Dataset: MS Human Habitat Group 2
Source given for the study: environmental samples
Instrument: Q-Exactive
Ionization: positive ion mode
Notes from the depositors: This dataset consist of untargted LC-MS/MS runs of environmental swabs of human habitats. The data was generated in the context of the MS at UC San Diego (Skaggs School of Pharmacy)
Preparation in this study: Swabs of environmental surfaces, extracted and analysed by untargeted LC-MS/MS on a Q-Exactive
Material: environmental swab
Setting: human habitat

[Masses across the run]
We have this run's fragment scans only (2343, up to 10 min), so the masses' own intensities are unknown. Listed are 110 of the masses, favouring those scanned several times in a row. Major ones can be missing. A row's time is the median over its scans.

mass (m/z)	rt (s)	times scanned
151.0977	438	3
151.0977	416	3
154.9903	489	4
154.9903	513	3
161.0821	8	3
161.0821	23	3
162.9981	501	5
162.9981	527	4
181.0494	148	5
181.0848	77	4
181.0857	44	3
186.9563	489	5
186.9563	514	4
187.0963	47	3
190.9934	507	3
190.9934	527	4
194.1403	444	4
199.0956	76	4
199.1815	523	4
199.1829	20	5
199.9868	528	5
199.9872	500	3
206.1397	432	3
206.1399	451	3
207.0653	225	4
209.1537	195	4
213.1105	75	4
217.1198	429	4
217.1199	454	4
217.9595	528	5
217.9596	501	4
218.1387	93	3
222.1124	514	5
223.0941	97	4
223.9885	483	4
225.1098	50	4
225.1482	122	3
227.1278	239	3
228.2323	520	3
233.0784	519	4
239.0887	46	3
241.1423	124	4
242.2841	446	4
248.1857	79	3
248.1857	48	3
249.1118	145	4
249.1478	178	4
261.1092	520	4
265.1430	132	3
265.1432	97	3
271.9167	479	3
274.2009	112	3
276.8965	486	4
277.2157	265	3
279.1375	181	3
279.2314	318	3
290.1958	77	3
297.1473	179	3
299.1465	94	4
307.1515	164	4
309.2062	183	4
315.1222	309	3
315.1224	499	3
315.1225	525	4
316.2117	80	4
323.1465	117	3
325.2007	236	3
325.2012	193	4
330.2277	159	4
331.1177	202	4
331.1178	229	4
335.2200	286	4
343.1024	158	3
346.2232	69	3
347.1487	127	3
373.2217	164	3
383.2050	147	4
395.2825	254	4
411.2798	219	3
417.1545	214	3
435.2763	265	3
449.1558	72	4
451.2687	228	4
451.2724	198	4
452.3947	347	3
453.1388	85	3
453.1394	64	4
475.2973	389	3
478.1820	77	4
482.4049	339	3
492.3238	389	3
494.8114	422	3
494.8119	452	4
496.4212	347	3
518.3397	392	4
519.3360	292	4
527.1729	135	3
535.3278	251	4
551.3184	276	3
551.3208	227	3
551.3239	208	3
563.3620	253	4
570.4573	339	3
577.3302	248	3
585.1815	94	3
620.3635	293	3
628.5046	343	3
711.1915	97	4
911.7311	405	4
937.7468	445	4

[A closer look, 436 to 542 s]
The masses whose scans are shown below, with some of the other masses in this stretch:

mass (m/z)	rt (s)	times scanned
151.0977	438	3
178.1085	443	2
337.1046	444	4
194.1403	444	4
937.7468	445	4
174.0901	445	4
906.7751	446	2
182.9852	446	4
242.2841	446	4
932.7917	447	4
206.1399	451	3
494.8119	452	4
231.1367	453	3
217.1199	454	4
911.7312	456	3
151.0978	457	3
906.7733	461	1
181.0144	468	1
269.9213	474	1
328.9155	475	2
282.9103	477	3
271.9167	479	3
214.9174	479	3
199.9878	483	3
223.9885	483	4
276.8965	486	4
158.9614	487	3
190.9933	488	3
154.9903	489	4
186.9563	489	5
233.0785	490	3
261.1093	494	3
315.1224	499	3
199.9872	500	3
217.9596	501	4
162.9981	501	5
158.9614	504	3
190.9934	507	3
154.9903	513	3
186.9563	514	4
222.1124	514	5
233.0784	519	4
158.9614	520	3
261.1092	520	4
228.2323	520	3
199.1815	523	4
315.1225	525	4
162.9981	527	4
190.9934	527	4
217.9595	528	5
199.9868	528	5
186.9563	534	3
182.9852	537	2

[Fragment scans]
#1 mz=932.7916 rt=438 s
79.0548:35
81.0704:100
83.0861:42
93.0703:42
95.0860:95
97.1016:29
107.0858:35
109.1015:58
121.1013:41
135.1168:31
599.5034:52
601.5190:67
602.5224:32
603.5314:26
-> Tentative composition C57H106NO8+.
Annotated peaks: 601.5190 C39H69O4+; 599.5034 C39H67O4+; 135.1168 C10H15+; 109.1015 C8H13+; 107.0858 C8H11+; 97.1016 C7H13+; 95.0860 C7H11+; 93.0703 C7H9+; 83.0861 C6H11+; 81.0704 C6H9+; 79.0548 C6H7+

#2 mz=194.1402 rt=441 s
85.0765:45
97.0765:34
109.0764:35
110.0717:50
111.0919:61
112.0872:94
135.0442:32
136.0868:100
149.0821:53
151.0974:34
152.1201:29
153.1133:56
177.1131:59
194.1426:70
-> Losses from the precursor: NH3 to 177.1131, C2H7N to 149.0821. Ranked ion formulas (unconfirmed): C9H16N5+, score 0.85. If right, neutral C9H15N5, [M+H]+. Under C9H16N5+: peaks explained: 153.1133 C7H13N4+, 151.0974 C7H11N4+, 149.0821 C7H9N4+, 136.0868 C7H10N3+, 112.0872 C5H10N3+, 111.0919 C6H11N2+, 110.0717 C5H8N3+, 109.0764 C6H9N2+, 97.0765 C5H9N2+, 85.0765 C4H9N2+.

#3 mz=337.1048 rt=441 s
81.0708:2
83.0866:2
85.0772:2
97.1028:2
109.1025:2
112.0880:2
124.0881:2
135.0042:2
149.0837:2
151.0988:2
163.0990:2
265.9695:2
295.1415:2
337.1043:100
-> Tentative composition C18H18NaO5+. A better scan would help confirm this.

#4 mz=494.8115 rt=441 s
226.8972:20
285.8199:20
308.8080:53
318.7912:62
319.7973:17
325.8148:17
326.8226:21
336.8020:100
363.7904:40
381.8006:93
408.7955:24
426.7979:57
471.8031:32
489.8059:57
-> Likely inorganic or metal-containing ion.

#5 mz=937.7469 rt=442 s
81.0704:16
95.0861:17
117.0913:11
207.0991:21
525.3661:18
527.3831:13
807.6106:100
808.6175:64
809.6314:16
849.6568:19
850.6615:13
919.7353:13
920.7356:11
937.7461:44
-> Ion C57H102NaO8+, likely [M+Na]+ of C57H102O8; structure open.
Annotated peaks: 937.7461 C57H102NaO8+ precursor; 919.7353 C57H100NaO7+ (H2O lost); 849.6568 C52H90NaO7+ (C5H12O lost); 808.6175 C49H85NaO7+•; 807.6106 C49H84NaO7+ (C8H18O lost); 207.0991 C10H16NaO3+; 117.0913 C6H13O2+; 95.0861 C7H11+; 81.0704 C6H9+

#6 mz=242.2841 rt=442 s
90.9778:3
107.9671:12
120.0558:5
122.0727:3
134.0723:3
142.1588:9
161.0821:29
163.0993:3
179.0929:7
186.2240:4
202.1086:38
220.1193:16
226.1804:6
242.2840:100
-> Tentative composition C16H36N+.

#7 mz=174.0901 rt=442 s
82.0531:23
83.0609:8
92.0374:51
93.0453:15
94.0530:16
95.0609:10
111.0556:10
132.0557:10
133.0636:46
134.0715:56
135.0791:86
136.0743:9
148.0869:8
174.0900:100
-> Fragments with one fitting formula: 134.0715 C7H8N3+, 132.0557 C7H6N3+.

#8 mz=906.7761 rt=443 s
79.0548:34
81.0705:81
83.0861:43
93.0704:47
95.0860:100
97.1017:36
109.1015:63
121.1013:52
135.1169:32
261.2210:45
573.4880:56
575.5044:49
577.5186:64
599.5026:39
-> Tentative composition C55H104NO8+.
Annotated peaks: 577.5186 C37H69O4+; 575.5044 C37H67O4+; 573.4880 C37H65O4+; 261.2210 C18H29O+; 135.1169 C10H15+; 109.1015 C8H13+; 97.1017 C7H13+; 95.0860 C7H11+; 93.0704 C7H9+; 83.0861 C6H11+; 81.0705 C6H9+; 79.0548 C6H7+

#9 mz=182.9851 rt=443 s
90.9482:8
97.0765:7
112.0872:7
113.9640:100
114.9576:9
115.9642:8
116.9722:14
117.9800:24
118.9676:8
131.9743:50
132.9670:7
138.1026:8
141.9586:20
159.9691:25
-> Likely inorganic or metal-containing ion.

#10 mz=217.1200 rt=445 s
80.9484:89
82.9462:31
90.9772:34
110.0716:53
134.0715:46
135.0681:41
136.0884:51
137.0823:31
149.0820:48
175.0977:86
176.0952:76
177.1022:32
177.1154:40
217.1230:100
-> Fragments with one fitting formula: 149.0820 C7H9N4+, 137.0823 C6H9N4+, 134.0715 C7H8N3+, 110.0716 C5H8N3+. Commonly read as 110.0716 (histidine immonium), though other structures fit.

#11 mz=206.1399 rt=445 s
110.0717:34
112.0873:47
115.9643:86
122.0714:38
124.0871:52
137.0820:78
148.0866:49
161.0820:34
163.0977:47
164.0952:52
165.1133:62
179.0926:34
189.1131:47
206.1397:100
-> Tentative composition C10H16N5+.
Annotated peaks: 206.1397 C10H16N5+ precursor; 189.1131 C10H13N4+ (NH3 lost); 165.1133 C8H13N4+ (C2H3N lost); 163.0977 C8H11N4+ (C2H5N lost); 161.0820 C8H9N4+ (C2H7N lost); 148.0866 C8H10N3+ (C2H6N2 lost); 137.0820 C6H9N4+ (C4H7N lost); 124.0871 C6H10N3+ (C4H6N2 lost); 122.0714 C6H8N3+ (C4H8N2 lost); 112.0873 C5H10N3+ (C5H6N2 lost); 110.0717 C5H8N3+ (C5H8N2 lost)

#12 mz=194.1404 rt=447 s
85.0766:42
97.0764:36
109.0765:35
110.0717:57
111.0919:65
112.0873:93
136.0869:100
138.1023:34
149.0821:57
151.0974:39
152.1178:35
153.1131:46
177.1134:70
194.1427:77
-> Losses from the precursor: NH3 to 177.1134, C2H7N to 149.0821. Ranked ion formulas (unconfirmed): C9H16N5+, score 0.76. Under C9H16N5+: fragment formulas: 153.1131 C7H13N4+, 152.1178 C8H14N3+, 151.0974 C7H11N4+, 149.0821 C7H9N4+, 138.1023 C7H12N3+, 136.0869 C7H10N3+, 112.0873 C5H10N3+, 111.0919 C6H11N2+, 110.0717 C5H8N3+, 109.0765 C6H9N2+, 97.0764 C5H9N2+, 85.0766 C4H9N2+.

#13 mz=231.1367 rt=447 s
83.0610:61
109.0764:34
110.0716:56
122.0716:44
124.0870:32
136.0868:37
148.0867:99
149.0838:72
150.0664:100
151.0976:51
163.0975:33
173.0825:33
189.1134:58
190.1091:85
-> Fragments with one fitting formula: 173.0825 C9H9N4+, 163.0975 C8H11N4+, 151.0976 C7H11N4+, 148.0867 C8H10N3+, 136.0868 C7H10N3+, 124.0870 C6H10N3+, 122.0716 C6H8N3+, 110.0716 C5H8N3+, 109.0764 C6H9N2+. Commonly read as 110.0716 (histidine immonium), though other structures fit.

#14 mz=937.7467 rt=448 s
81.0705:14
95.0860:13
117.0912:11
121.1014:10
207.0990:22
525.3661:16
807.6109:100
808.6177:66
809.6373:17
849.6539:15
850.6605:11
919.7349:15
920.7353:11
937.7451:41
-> Ion C57H102NaO8+, likely [M+Na]+ of C57H102O8; structure open.
Annotated peaks: 937.7451 C57H102NaO8+ precursor; 919.7349 C57H100NaO7+ (H2O lost); 808.6177 C49H85NaO7+•; 807.6109 C49H84NaO7+ (C8H18O lost); 207.0990 C10H16NaO3+; 117.0912 C6H13O2+; 95.0860 C7H11+; 81.0705 C6H9+

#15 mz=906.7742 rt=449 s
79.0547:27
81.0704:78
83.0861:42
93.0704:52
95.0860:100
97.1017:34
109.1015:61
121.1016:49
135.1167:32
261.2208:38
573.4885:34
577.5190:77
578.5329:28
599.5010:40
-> Tentative composition C55H104NO8+.
Annotated peaks: 577.5190 C37H69O4+; 573.4885 C37H65O4+; 261.2208 C18H29O+; 135.1167 C10H15+; 109.1015 C8H13+; 97.1017 C7H13+; 95.0860 C7H11+; 93.0704 C7H9+; 83.0861 C6H11+; 81.0704 C6H9+; 79.0547 C6H7+

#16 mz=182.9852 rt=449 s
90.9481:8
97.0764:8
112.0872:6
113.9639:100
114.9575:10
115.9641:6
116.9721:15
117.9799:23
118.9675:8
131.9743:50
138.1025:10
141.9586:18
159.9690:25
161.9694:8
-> Likely inorganic or metal-containing ion.

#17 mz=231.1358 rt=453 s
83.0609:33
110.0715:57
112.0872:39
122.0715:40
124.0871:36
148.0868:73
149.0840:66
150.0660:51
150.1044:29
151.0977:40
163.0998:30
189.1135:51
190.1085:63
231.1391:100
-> Fragments with one fitting formula: 151.0977 C7H11N4+, 148.0868 C8H10N3+, 124.0871 C6H10N3+, 122.0715 C6H8N3+, 112.0872 C5H10N3+, 110.0715 C5H8N3+, 83.0609 C4H7N2+. Commonly read as 110.0715 (histidine immonium), though other structures fit.

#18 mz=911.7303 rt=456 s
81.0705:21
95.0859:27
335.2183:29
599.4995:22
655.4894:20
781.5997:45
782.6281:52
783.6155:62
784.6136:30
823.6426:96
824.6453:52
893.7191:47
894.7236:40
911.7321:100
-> Tentative composition C55H100NaO8+. Another ion of the same compound would help confirm this.

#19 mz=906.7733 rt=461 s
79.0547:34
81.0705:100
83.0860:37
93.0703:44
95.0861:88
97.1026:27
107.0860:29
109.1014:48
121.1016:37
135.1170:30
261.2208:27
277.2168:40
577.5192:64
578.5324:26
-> Tentative composition C55H104NO8+.
Annotated peaks: 577.5192 C37H69O4+; 277.2168 C18H29O2+; 261.2208 C18H29O+; 135.1170 C10H15+; 109.1014 C8H13+; 107.0860 C8H11+; 95.0861 C7H11+; 93.0703 C7H9+; 83.0860 C6H11+; 81.0705 C6H9+; 79.0547 C6H7+

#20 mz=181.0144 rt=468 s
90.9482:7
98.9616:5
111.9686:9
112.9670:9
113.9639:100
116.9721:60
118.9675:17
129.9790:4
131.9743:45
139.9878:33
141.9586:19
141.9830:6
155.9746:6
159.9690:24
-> Likely inorganic or metal-containing ion.

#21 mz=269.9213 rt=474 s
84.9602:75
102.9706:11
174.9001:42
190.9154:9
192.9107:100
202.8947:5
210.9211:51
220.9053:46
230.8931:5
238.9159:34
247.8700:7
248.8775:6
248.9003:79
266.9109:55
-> Likely inorganic or metal-containing ion.

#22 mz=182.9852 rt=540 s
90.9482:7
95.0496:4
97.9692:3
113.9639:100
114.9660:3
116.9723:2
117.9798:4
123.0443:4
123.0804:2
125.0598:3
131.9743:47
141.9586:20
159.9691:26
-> Likely inorganic or metal-containing ion.

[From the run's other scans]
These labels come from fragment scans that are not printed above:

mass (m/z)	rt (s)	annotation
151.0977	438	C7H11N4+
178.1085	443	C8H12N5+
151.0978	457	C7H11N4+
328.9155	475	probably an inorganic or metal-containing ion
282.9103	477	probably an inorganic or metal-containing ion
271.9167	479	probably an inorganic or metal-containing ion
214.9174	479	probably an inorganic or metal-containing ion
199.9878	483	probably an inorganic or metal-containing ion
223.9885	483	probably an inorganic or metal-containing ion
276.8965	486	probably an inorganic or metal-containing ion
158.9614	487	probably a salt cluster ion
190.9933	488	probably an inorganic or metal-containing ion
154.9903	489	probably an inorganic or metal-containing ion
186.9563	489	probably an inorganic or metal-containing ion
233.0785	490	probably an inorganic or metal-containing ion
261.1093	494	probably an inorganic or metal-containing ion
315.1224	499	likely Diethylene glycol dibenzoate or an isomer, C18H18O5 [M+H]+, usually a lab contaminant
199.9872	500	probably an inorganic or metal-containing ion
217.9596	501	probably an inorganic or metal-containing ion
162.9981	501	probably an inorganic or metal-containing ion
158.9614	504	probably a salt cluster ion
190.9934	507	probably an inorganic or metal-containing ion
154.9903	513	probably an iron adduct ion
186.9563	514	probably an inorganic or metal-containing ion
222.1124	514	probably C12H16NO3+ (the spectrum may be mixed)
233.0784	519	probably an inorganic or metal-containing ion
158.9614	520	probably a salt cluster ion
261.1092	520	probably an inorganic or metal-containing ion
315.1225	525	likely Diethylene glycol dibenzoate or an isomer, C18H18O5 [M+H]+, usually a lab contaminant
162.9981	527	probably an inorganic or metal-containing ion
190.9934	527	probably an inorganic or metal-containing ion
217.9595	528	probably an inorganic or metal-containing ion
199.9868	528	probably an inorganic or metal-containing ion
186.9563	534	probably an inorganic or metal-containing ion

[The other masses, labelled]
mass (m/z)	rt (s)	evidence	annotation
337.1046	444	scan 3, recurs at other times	tentatively C18H18NaO5+ (perhaps background, or a peak's tail)
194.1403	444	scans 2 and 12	unassigned
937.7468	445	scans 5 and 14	probably C57H102O8 [M+Na]+
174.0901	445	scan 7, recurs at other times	unassigned (perhaps background, or a peak's tail)
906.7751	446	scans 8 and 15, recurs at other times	tentatively C55H104NO8+ (perhaps background, or a peak's tail)
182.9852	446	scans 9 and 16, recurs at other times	probably an inorganic or metal-containing ion (perhaps background, or a peak's tail)
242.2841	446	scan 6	tentatively C16H36N+
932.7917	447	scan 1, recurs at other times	tentatively C57H106NO8+ (perhaps background, or a peak's tail)
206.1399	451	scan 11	tentatively C10H16N5+
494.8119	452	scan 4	probably an inorganic or metal-containing ion
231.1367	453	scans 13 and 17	unassigned
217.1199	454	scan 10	unassigned
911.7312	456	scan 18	tentatively C55H100NaO8+
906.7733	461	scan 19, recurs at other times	tentatively C55H104NO8+ (perhaps background, or a peak's tail)
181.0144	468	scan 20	probably an inorganic or metal-containing ion
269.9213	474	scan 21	probably an inorganic or metal-containing ion
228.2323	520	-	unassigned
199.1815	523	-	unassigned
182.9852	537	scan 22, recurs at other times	probably an inorganic or metal-containing ion (perhaps background, or a peak's tail)